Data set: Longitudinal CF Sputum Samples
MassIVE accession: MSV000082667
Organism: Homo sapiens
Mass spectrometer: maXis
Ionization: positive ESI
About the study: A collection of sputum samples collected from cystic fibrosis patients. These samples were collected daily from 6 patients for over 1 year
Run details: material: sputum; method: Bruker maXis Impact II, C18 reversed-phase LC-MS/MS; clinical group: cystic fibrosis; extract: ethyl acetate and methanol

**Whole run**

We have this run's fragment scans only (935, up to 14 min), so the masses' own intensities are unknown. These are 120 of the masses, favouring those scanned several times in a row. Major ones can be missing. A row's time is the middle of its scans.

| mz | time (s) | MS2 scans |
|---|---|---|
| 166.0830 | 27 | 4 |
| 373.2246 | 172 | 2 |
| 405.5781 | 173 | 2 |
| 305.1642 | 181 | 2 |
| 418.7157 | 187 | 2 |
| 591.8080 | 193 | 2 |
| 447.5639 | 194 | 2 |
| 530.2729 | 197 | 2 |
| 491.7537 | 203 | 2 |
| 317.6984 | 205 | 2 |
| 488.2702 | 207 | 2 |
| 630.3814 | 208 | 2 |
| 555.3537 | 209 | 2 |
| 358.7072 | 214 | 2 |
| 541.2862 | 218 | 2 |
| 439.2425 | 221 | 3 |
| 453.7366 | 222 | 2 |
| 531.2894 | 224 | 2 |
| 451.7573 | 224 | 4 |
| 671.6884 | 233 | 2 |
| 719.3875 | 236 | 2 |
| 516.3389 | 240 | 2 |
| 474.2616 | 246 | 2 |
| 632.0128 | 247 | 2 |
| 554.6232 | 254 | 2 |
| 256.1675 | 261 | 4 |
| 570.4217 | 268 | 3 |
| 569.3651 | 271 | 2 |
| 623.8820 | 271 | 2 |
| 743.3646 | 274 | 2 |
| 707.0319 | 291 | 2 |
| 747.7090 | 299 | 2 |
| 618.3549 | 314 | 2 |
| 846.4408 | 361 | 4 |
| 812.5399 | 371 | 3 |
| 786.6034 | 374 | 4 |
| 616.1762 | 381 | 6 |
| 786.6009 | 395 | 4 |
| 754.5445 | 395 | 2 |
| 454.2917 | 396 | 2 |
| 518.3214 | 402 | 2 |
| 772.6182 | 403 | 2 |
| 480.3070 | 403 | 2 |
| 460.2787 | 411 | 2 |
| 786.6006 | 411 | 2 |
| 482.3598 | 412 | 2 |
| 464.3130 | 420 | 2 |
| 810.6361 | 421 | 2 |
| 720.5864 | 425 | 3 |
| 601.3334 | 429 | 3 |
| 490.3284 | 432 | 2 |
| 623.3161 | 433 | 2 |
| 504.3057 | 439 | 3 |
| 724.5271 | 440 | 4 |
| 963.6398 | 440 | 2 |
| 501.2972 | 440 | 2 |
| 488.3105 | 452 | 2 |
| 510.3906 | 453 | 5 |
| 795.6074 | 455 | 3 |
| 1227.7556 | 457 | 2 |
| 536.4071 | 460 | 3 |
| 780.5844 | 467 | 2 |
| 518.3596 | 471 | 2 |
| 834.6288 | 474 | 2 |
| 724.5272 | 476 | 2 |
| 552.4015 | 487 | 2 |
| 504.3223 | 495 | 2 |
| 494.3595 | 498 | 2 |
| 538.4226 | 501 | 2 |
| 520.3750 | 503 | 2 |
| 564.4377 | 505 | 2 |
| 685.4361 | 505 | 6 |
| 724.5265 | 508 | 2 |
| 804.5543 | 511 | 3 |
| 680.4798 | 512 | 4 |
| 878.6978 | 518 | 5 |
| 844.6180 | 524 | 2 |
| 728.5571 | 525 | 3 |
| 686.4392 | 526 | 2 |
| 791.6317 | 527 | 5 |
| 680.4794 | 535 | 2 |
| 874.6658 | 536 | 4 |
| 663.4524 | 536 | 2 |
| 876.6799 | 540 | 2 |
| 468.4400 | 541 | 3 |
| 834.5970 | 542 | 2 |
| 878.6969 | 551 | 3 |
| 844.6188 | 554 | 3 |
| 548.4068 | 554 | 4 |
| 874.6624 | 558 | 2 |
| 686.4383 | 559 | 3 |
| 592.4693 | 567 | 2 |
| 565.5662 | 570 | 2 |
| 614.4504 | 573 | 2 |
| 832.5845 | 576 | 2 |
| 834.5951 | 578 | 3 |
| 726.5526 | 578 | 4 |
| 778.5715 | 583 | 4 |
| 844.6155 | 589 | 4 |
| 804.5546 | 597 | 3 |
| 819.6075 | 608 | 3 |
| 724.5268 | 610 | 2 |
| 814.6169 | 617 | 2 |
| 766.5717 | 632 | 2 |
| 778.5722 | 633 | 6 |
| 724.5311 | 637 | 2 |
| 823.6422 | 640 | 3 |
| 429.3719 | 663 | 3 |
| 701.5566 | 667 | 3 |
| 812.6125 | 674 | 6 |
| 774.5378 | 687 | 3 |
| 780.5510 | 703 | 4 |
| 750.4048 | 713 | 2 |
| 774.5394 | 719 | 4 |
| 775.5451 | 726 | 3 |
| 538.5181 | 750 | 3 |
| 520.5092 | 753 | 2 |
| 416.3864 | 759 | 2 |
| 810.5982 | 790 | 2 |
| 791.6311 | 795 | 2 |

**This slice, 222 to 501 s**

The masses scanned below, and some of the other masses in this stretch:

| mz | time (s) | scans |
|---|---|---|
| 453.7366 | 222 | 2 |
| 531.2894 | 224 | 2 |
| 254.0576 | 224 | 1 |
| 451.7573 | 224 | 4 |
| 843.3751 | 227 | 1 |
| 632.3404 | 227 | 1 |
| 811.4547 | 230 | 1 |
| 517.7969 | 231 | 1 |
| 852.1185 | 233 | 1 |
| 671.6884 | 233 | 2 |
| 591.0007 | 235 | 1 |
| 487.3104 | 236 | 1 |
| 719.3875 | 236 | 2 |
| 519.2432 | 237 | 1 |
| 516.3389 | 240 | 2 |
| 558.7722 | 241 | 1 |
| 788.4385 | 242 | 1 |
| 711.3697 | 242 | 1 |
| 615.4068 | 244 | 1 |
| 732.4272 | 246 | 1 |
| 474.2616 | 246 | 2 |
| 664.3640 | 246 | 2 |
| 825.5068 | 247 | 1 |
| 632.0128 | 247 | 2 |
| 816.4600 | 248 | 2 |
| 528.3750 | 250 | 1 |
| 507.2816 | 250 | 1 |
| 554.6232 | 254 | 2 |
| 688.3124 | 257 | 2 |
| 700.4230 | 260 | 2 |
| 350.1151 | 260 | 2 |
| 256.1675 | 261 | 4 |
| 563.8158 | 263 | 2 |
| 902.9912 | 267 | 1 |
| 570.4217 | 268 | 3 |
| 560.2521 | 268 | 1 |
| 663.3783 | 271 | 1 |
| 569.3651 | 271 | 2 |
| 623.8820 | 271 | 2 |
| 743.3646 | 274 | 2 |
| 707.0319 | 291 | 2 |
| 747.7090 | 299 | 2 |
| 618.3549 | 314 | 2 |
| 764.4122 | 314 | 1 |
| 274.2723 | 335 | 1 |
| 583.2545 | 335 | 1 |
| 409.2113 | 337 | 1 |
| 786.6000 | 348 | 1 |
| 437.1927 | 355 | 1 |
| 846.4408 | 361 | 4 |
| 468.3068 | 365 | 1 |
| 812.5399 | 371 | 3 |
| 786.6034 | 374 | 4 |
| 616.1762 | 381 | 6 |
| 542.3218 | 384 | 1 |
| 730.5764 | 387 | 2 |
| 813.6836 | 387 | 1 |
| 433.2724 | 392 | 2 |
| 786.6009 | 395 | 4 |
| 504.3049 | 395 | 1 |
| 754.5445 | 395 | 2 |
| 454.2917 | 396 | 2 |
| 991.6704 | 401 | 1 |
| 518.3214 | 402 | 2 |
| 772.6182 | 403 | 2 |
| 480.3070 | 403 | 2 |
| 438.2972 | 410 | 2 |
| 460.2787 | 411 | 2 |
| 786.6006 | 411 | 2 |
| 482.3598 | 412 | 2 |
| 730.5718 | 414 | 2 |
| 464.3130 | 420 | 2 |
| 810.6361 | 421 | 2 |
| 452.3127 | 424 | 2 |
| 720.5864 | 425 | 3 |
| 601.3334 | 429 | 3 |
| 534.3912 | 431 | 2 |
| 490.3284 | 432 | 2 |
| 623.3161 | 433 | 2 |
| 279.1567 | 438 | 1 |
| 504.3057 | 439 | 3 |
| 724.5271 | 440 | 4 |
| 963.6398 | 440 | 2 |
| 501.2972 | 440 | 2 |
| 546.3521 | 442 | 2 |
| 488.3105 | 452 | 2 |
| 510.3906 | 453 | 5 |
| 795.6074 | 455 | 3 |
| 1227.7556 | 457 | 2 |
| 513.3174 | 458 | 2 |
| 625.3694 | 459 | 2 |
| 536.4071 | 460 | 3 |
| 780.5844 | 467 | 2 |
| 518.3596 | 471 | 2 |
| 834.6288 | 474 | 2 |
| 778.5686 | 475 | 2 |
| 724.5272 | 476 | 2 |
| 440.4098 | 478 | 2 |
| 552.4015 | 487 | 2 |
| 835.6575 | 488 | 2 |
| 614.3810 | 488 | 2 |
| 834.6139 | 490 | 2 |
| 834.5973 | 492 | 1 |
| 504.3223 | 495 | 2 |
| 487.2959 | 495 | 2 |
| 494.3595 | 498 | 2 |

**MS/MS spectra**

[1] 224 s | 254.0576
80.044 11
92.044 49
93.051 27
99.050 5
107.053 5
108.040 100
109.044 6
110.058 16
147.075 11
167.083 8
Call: Ion C10H12N3O3S+, likely [M+H]+ of C10H11N3O3S; structure open.

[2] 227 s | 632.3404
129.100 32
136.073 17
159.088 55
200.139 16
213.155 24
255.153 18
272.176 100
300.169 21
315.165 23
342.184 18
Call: Tentative composition C30H46N7O8+. This scan alone may not settle the call. Confidence 0.69.
Peaks: m/z 159.088 C5H11N4O2+ | m/z 200.139 C9H18N3O2+ | m/z 272.176 C16H22N3O+ | m/z 315.165 C13H23N4O5+ | m/z 342.184 C24H24NO+

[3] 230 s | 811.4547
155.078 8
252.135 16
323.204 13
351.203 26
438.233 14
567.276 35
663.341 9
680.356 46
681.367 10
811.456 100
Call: Tentative composition C37H63N8O12+. Another ion of the same compound would help confirm this. Confidence 0.83.
Peaks: m/z 252.135 C14H20O4+• | m/z 567.276 C25H39N6O9+ | m/z 663.341 C27H49N7O12+• | m/z 811.456 C37H63N8O12+ (precursor)

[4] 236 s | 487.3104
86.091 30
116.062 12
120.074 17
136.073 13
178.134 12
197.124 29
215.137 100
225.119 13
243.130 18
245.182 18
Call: Tentative composition C23H43N4O7+. This scan alone may not settle the call.

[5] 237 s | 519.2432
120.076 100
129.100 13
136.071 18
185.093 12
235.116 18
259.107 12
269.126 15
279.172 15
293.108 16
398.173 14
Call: Tentative composition C25H35N4O8+. This scan alone may not settle the call. Confidence 0.81.
Peaks: m/z 120.076 C3H10N3O2+ | m/z 136.071 C3H10N3O3+ | m/z 235.116 C10H19O6+ | m/z 259.107 C14H15N2O3+ | m/z 269.126 C13H19NO5+• | m/z 279.172 C18H21N3+• | m/z 293.108 C9H17N4O7+
Structure candidates for C25H36N4O9 [M+H-H2O]+, most likely first: CCC(C)C(NC(=O)C(CCC(=O)O)NC(=O)C(CCC(=O)O)NC(=O)C(N)Cc1ccccc1)C(=O)O 11% | not listed 89%

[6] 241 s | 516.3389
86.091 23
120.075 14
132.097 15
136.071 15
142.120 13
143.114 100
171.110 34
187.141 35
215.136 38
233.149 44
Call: Composition C24H46N5O7+; not identified further. This scan alone may not settle the call.

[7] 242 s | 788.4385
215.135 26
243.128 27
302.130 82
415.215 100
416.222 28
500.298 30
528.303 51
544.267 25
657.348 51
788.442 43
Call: Tentative composition C35H62N7O13+. Confidence 0.57.
Peaks: m/z 302.130 C7H20N5O8+ | m/z 788.442 C35H62N7O13+ (precursor)

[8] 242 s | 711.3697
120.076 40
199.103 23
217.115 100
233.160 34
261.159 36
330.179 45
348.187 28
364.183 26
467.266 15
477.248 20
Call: Ion C36H51N6O9+, likely [M+H]+ of C36H50N6O9; structure open. Confidence 0.87. Likely class: Polypeptides. This scan alone may not settle the call.
Peaks: m/z 120.076 C3H10N3O2+ | m/z 199.103 C4H15N4O5+ | m/z 233.160 C9H21N4O3+ | m/z 261.159 C15H21N2O2+ | m/z 348.187 C13H26N5O6+

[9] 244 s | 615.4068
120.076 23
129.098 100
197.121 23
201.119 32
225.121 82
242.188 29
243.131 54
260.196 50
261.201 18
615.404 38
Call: Ion C29H55N6O8+, likely [M+H]+ of C29H54N6O8; structure open. This scan alone may not settle the call. Confidence 0.89.
Peaks: m/z 120.076 C3H10N3O2+ | m/z 225.121 C9H15N5O2+• | m/z 243.131 C9H17N5O3+• | m/z 260.196 C12H26N3O3+ | m/z 615.404 C29H55N6O8+ (precursor)

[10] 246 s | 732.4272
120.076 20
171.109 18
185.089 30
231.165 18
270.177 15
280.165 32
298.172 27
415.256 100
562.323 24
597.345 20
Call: Ion C36H58N7O9+, likely [M+H]+ of C36H57N7O9; structure open. Confidence 0.87.
Peaks: m/z 120.076 C3H10N3O2+ | m/z 185.089 C6H11N5O2+• | m/z 270.177 C8H24N5O5+ | m/z 280.165 C14H22N3O3+ | m/z 298.172 C9H24N5O6+ | m/z 597.345 C27H47N7O8+•

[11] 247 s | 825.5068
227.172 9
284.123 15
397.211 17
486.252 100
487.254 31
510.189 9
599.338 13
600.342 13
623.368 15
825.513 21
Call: Tentative composition C39H69N8O11+. This scan alone may not settle the call. Confidence 0.75.
Peaks: m/z 227.172 C8H19N8+ | m/z 284.123 C12H18N3O5+ | m/z 599.338 C27H47N6O9+ | m/z 825.513 C39H69N8O11+ (precursor)

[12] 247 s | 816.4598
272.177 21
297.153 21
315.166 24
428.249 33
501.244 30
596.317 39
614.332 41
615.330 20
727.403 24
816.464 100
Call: Tentative composition C39H62N9O10+. Confidence 0.52.
Peaks: m/z 297.153 C12H25O8+ | m/z 727.403 C37H55N6O9+ | m/z 816.464 C39H62N9O10+ (precursor)

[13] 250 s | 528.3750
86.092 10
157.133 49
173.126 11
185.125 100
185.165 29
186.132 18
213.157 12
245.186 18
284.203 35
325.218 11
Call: Ion C26H50N5O6+, likely [M+H]+ of C26H49N5O6; structure open.

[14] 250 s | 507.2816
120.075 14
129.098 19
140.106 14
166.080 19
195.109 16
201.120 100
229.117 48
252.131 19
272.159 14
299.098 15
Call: Tentative composition C25H39N4O7+. This scan alone may not settle the call.

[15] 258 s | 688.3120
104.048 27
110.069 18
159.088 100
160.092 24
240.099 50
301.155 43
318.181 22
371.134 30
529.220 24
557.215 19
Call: Unassigned.

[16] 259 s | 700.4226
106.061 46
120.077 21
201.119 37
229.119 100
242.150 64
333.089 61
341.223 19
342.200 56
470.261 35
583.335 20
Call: Composition C32H58N7O10+; not identified further. Confidence 0.92. Likely class: Carboxylic acids and derivatives. This scan alone may not settle the call.
Peaks: m/z 120.077 C3H10N3O2+ | m/z 229.119 C11H13N6+ | m/z 242.150 C11H20N3O3+ | m/z 341.223 C21H29N2O2+

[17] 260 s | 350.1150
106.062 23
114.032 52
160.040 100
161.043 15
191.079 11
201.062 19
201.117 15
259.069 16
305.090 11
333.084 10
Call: Composition C16H20N3O4S+; not identified further. This scan alone may not settle the call.

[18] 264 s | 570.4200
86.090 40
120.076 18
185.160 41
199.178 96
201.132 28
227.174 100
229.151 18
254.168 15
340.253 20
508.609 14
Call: Tentative composition C29H56N5O6+. This scan alone may not settle the call. Confidence 0.78.
Peaks: m/z 120.076 C3H10N3O2+
Structure candidates for C29H55N5O6 [M+H]+, most likely first: CC(C)CC(N)C(=O)NC(C(=O)NC(CC(C)C)C(=O)NC(CC(C)C)C(=O)NC(CC(C)C)C(=O)O)C(C)C 9% | CCC(C)C(N)C(=O)NC(C(=O)NC(C(=O)NC(C(=O)NC(C(=O)O)C(C)C)C(C)CC)C(C)CC)C(C)CC 5% | CCC(C)C(N)C(=O)NC(C(=O)NC(C(=O)NC(C(=O)NC(C(=O)O)C(C)CC)C(C)CC)C(C)CC)C(C)C 4% | CCC(C)C(NC(=O)C(N)CC(C)C)C(=O)NC(C(=O)NC(C(=O)NC(C(=O)O)C(C)C)C(C)CC)C(C)CC (in silico) 3% | not listed 79%

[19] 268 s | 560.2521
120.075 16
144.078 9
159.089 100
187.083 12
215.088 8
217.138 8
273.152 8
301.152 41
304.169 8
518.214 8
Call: Ion C27H38N5O6S+, likely [M+H]+ of C27H37N5O6S; structure open. This scan alone may not settle the call. Confidence 0.73.
Peaks: m/z 215.088 C14H15S+ | m/z 273.152 C14H25O3S+

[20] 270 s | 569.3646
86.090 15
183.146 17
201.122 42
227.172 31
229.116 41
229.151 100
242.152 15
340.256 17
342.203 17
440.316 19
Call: Tentative composition C27H49N6O7+. This scan alone may not settle the call.

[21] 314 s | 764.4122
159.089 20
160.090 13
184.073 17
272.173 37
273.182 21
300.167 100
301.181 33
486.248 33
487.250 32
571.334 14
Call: Ion C43H54N7O6+, likely [M+H]+ of C43H53N7O6; structure open. Confidence 0.80.
Peaks: m/z 273.182 C14H21N6+ | m/z 301.181 C8H25N6O6+ | m/z 486.248 C28H32N5O3+ | m/z 571.334 C30H45N5O6+•
Structure candidates for C43H53N7O6 [M+H]+, most likely first: CC(C)CC(NC(=O)C(CC(C)C)NC(=O)C(Cc1c[nH]c2ccccc12)NC(=O)C(Cc1ccccc1)NC(=O)C(N)Cc1c[nH]c2ccccc12)C(=O)O 10% | CCC(C)C(NC(=O)C(N)Cc1c[nH]c2ccccc12)C(=O)NC(Cc1c[nH]c2ccccc12)C(=O)NC(CC(C)C)C(=O)NC(Cc1ccccc1)C(=O)O (in silico) 8% | CCC(C)C(NC(=O)C(N)Cc1c[nH]c2ccccc12)C(=O)NC(Cc1ccccc1)C(=O)NC(CC(C)C)C(=O)NC(Cc1c[nH]c2ccccc12)C(=O)O (in silico) 3% | not listed 79%

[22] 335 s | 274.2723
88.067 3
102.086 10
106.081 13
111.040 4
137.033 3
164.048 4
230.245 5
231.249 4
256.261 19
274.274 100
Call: Composition C16H36NO2+; not identified further. This scan alone may not settle the call.

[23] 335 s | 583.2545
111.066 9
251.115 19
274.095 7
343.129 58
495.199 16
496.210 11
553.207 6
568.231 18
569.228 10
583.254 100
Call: Tentative composition C33H35N4O6+. Confidence 0.59.
Peaks: m/z 111.066 C4H7N4+ | m/z 251.115 C13H17NO4+• | m/z 343.129 C18H19N2O5+ | m/z 495.199 C29H27N4O4+ | m/z 496.210 C31H30NO5+ | m/z 553.207 C31H29N4O6+ | m/z 568.231 C32H32N4O6+• | m/z 583.254 C33H35N4O6+ (precursor)

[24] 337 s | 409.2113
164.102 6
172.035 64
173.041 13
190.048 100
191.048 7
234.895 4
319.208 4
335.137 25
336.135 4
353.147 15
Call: Tentative composition C24H29N2O4+. This scan alone may not settle the call. Much of the strong signal is not assigned to this ion.

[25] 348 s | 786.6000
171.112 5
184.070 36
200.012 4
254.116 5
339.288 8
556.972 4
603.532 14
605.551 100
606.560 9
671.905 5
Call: Tentative composition C44H85NO8P+. Confidence 0.75.
Peaks: m/z 254.116 C16H16NO2+ | m/z 339.288 C21H39O3+ | m/z 603.532 C39H71O4+ | m/z 606.560 C42H72NO+

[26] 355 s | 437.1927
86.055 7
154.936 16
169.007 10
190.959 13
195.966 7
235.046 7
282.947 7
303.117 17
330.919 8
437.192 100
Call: Tentative composition C24H30NaO6+. This scan alone may not settle the call.

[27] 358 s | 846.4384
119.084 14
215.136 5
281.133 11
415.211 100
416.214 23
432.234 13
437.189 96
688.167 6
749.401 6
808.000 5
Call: Tentative composition C48H64NO12+. Another ion of the same compound would help confirm this. Confidence 0.65.
Peaks: m/z 281.133 C22H17+ | m/z 415.211 C24H31O6+ | m/z 432.234 C21H36O9+• | m/z 437.189 C33H25O+ | m/z 749.401 C47H57O8+

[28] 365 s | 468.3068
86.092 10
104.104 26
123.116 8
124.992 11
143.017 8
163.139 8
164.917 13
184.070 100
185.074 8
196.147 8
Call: Composition C22H47NO7P+; not identified further.

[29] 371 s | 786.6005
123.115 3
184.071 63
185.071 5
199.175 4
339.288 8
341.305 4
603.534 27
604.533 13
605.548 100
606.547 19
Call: Tentative composition C44H85NO8P+. This scan alone may not settle the call. Confidence 0.72.
Peaks: m/z 339.288 C21H39O3+ | m/z 603.534 C39H71O4+ | m/z 605.548 C39H73O4+

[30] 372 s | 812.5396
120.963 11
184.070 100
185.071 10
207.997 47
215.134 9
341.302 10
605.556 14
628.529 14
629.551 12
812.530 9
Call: Tentative composition C44H79NO10P+. This scan alone may not settle the call.

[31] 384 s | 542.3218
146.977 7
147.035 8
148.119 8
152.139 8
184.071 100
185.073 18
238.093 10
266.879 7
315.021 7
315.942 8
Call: Composition C28H49NO7P+; not identified further. This scan alone may not settle the call.

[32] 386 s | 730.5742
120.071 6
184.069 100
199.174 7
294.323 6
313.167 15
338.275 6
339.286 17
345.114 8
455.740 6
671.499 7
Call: Tentative composition C41H81NO7P+. This scan alone may not settle the call.

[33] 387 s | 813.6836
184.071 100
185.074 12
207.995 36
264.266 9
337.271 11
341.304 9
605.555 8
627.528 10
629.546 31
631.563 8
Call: Composition C47H94N2O6P+; not identified further. This scan alone may not settle the call.

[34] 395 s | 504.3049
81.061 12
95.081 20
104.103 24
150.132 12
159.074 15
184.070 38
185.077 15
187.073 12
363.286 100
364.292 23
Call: Composition C25H47NO7P+; not identified further. This scan alone may not settle the call.

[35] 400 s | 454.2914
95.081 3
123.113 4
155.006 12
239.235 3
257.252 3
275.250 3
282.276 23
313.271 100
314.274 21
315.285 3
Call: [M+H]+ of LPE 16:0, C21H44NO7P (rule-based lipid annotation). Branching and the place of the chain on the backbone are not determined.

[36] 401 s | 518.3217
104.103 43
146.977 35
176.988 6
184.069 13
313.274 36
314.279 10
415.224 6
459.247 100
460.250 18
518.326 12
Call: Probably LPC 16:0, C24H50NO7P, as [M+Na]+. Confidence 0.83.
Peaks: m/z 313.274 C19H37O3+ | m/z 459.247 C21H41NaO7P+ | m/z 518.326 C24H50NNaO7P+ (precursor)

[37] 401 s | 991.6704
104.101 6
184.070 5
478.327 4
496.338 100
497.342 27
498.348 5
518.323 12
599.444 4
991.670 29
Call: Comes out with scan 36, and together they fit one molecule, C24H50NO7P, as [M+Na]+ there and [2M+H]+ here. That would make the ion C48H101N2O14P2+.
Peaks: m/z 478.327 C24H49NO6P+ | m/z 496.338 C24H51NO7P+ | m/z 518.323 C26H49NO7P+ | m/z 599.444 C29H63N2O10+ | m/z 991.670 C48H101N2O14P2+ (precursor)

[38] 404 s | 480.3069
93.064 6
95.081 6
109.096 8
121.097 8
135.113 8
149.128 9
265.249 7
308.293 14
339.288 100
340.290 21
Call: [M+H]+ of LPE 18:1, C23H46NO7P (rule-based lipid annotation).
Peaks: m/z 339.288 C21H39O3+

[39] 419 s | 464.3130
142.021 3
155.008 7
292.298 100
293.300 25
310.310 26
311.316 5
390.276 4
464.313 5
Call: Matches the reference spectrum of LPE O-18:2: C23H46NO6P, ion [M+H]+. Double-bond position and branching are not determined.
Peaks: m/z 292.298 C20H38N+ | m/z 310.310 C20H40NO+ | m/z 390.276 C20H41NO4P+ | m/z 464.313 C23H47NO6P+ (precursor)

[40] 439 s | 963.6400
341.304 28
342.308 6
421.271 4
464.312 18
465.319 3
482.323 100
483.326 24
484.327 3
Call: Composition C46H97N2O14P2+; not identified further. Confidence 0.95. Likely class: Glycerophospholipids.
Peaks: m/z 341.304 C21H41O3+ | m/z 464.312 C23H47NO6P+

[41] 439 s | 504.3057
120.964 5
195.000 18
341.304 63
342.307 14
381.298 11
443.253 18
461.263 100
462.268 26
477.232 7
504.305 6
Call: Level 3: C23H48NO7P | [M+Na]+ | LPE 18:0 or isomer.
Peaks: m/z 341.304 C21H41O3+ | m/z 381.298 C21H42NaO4+ | m/z 443.253 C21H41NaO6P+ | m/z 461.263 C21H43NaO7P+ | m/z 504.305 C23H48NNaO7P+ (precursor)

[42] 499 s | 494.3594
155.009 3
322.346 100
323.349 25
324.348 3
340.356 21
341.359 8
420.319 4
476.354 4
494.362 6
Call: LPE O-20:1, C25H52NO6P, [M+H]+ (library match).
Peaks: m/z 322.346 C22H44N+ | m/z 340.356 C22H46NO+ | m/z 494.362 C25H53NO6P+ (precursor)

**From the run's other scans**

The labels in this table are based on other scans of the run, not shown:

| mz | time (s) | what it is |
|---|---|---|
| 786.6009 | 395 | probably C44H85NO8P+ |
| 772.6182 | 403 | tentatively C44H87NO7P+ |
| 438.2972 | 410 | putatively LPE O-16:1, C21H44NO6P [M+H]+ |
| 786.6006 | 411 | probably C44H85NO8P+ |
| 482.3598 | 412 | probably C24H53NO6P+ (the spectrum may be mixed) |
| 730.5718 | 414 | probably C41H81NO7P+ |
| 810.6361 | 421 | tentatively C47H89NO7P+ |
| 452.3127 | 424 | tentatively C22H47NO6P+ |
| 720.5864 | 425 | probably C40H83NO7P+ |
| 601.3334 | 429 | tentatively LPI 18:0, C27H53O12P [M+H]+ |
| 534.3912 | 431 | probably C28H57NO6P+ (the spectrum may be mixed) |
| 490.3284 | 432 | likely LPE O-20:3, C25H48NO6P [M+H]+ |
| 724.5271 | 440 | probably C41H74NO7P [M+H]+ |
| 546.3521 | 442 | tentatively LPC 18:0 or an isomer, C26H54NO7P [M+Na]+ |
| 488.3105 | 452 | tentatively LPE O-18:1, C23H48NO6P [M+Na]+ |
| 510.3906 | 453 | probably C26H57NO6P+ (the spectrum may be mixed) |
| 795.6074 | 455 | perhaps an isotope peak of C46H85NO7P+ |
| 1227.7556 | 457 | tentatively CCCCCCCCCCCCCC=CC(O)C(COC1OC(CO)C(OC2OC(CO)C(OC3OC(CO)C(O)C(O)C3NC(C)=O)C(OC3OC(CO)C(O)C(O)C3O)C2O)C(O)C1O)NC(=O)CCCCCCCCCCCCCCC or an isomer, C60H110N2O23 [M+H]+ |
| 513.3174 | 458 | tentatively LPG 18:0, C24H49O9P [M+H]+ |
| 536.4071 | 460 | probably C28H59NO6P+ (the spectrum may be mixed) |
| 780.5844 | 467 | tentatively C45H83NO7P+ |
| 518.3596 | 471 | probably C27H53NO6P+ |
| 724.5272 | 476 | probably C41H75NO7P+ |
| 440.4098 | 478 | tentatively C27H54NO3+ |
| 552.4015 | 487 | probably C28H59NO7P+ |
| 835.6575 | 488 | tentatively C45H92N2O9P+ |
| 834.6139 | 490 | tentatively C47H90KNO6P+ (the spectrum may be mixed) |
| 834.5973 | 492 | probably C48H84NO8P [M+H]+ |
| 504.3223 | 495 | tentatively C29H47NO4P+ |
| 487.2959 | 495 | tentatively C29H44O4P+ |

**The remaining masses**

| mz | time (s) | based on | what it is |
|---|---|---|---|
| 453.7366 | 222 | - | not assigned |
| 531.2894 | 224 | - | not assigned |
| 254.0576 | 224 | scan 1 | probably C10H11N3O3S [M+H]+ |
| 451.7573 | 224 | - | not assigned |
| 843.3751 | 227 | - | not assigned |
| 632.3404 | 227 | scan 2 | tentatively C30H46N7O8+ |
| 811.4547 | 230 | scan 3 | tentatively C37H63N8O12+ |
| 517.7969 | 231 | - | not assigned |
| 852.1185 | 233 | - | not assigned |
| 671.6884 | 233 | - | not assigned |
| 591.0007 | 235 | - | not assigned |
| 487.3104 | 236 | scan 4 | tentatively C23H43N4O7+ |
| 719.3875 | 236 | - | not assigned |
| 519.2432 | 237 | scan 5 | tentatively C25H35N4O8+ |
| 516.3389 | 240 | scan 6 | probably C24H46N5O7+ |
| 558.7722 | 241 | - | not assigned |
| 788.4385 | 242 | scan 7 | tentatively C35H62N7O13+ |
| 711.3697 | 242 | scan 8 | probably C36H50N6O9 [M+H]+ |
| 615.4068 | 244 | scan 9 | probably C29H54N6O8 [M+H]+ |
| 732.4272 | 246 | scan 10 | probably C36H57N7O9 [M+H]+ |
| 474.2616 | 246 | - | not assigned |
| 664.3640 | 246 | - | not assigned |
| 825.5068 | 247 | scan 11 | tentatively C39H69N8O11+ |
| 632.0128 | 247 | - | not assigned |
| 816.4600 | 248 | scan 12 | tentatively C39H62N9O10+ |
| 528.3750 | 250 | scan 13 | probably C26H49N5O6 [M+H]+ |
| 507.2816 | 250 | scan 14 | tentatively C25H39N4O7+ |
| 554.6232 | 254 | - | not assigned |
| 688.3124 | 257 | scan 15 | not assigned |
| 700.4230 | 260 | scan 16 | probably C32H58N7O10+ |
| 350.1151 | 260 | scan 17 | probably C16H20N3O4S+ |
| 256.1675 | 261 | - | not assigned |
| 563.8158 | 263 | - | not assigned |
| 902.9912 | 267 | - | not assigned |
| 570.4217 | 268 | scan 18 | tentatively C29H56N5O6+ |
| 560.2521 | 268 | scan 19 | probably C27H37N5O6S [M+H]+ |
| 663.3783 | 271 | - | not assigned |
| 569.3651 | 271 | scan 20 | tentatively C27H49N6O7+ |
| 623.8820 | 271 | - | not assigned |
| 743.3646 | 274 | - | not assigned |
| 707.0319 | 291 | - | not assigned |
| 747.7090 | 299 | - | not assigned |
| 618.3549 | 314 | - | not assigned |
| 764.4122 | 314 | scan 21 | probably C43H53N7O6 [M+H]+ |
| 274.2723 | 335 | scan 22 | probably C16H36NO2+ |
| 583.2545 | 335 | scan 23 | tentatively C33H35N4O6+ |
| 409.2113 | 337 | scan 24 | tentatively C24H29N2O4+ (the spectrum may be mixed) |
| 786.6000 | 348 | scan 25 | tentatively C44H85NO8P+ |
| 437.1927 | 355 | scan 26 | tentatively C24H30NaO6+ |
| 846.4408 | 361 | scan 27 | tentatively C48H64NO12+ |
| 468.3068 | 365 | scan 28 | probably C22H47NO7P+ |
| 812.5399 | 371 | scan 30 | tentatively C44H79NO10P+ |
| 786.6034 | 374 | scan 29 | tentatively C44H85NO8P+ |
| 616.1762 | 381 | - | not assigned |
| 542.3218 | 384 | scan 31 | probably C28H49NO7P+ |
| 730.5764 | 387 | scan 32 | tentatively C41H81NO7P+ |
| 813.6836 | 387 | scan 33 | probably C47H94N2O6P+ |
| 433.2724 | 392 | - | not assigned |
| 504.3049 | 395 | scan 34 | probably C25H47NO7P+ |
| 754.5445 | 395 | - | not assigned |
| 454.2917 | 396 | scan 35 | LPE 16:0, C21H44NO7P [M+H]+ |
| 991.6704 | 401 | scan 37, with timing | probably [2M+H]+ of the molecule that gives 518.3214 (likely LPC 16:0) |
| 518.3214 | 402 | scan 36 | likely LPC 16:0, C24H50NO7P [M+Na]+ |
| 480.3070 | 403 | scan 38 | LPE 18:1, C23H46NO7P [M+H]+ |
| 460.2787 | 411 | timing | probably [M+Na]+ of the molecule that gives 438.2972 (putatively LPE O-16:1) |
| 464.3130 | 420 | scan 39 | putatively LPE O-18:2, C23H46NO6P [M+H]+ |
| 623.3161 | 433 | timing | probably [M+Na]+ of the molecule that gives 601.3334 (tentatively LPI 18:0) |
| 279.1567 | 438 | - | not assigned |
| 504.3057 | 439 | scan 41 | tentatively LPE 18:0 or an isomer, C23H48NO7P [M+Na]+ |
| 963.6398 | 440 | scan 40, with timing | probably [2M+H]+ of the molecule that gives 504.3057 (tentatively LPE 18:0 or an isomer) |
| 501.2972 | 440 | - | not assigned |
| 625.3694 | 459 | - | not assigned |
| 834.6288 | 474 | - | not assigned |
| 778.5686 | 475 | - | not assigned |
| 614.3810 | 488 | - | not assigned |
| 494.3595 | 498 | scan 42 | putatively LPE O-20:1, C25H52NO6P [M+H]+ |

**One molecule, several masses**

- At 402 s, 2 masses probably come from one molecule, likely LPC 16:0 (C24H50NO7P): 518.3214 [M+Na]+ and 991.6704 [2M+H]+.
- At 410 s, 2 masses probably come from one molecule, putatively LPE O-16:1 (C21H44NO6P): 438.2972 [M+H]+ and 460.2787 [M+Na]+.
- At 429 s, 2 masses probably come from one molecule, tentatively LPI 18:0 (C27H53O12P): 601.3334 [M+H]+ and 623.3161 [M+Na]+.
- At 439 s, 2 masses probably come from one molecule, tentatively LPE 18:0 or an isomer (C23H48NO7P): 504.3057 [M+Na]+ and 963.6398 [2M+H]+.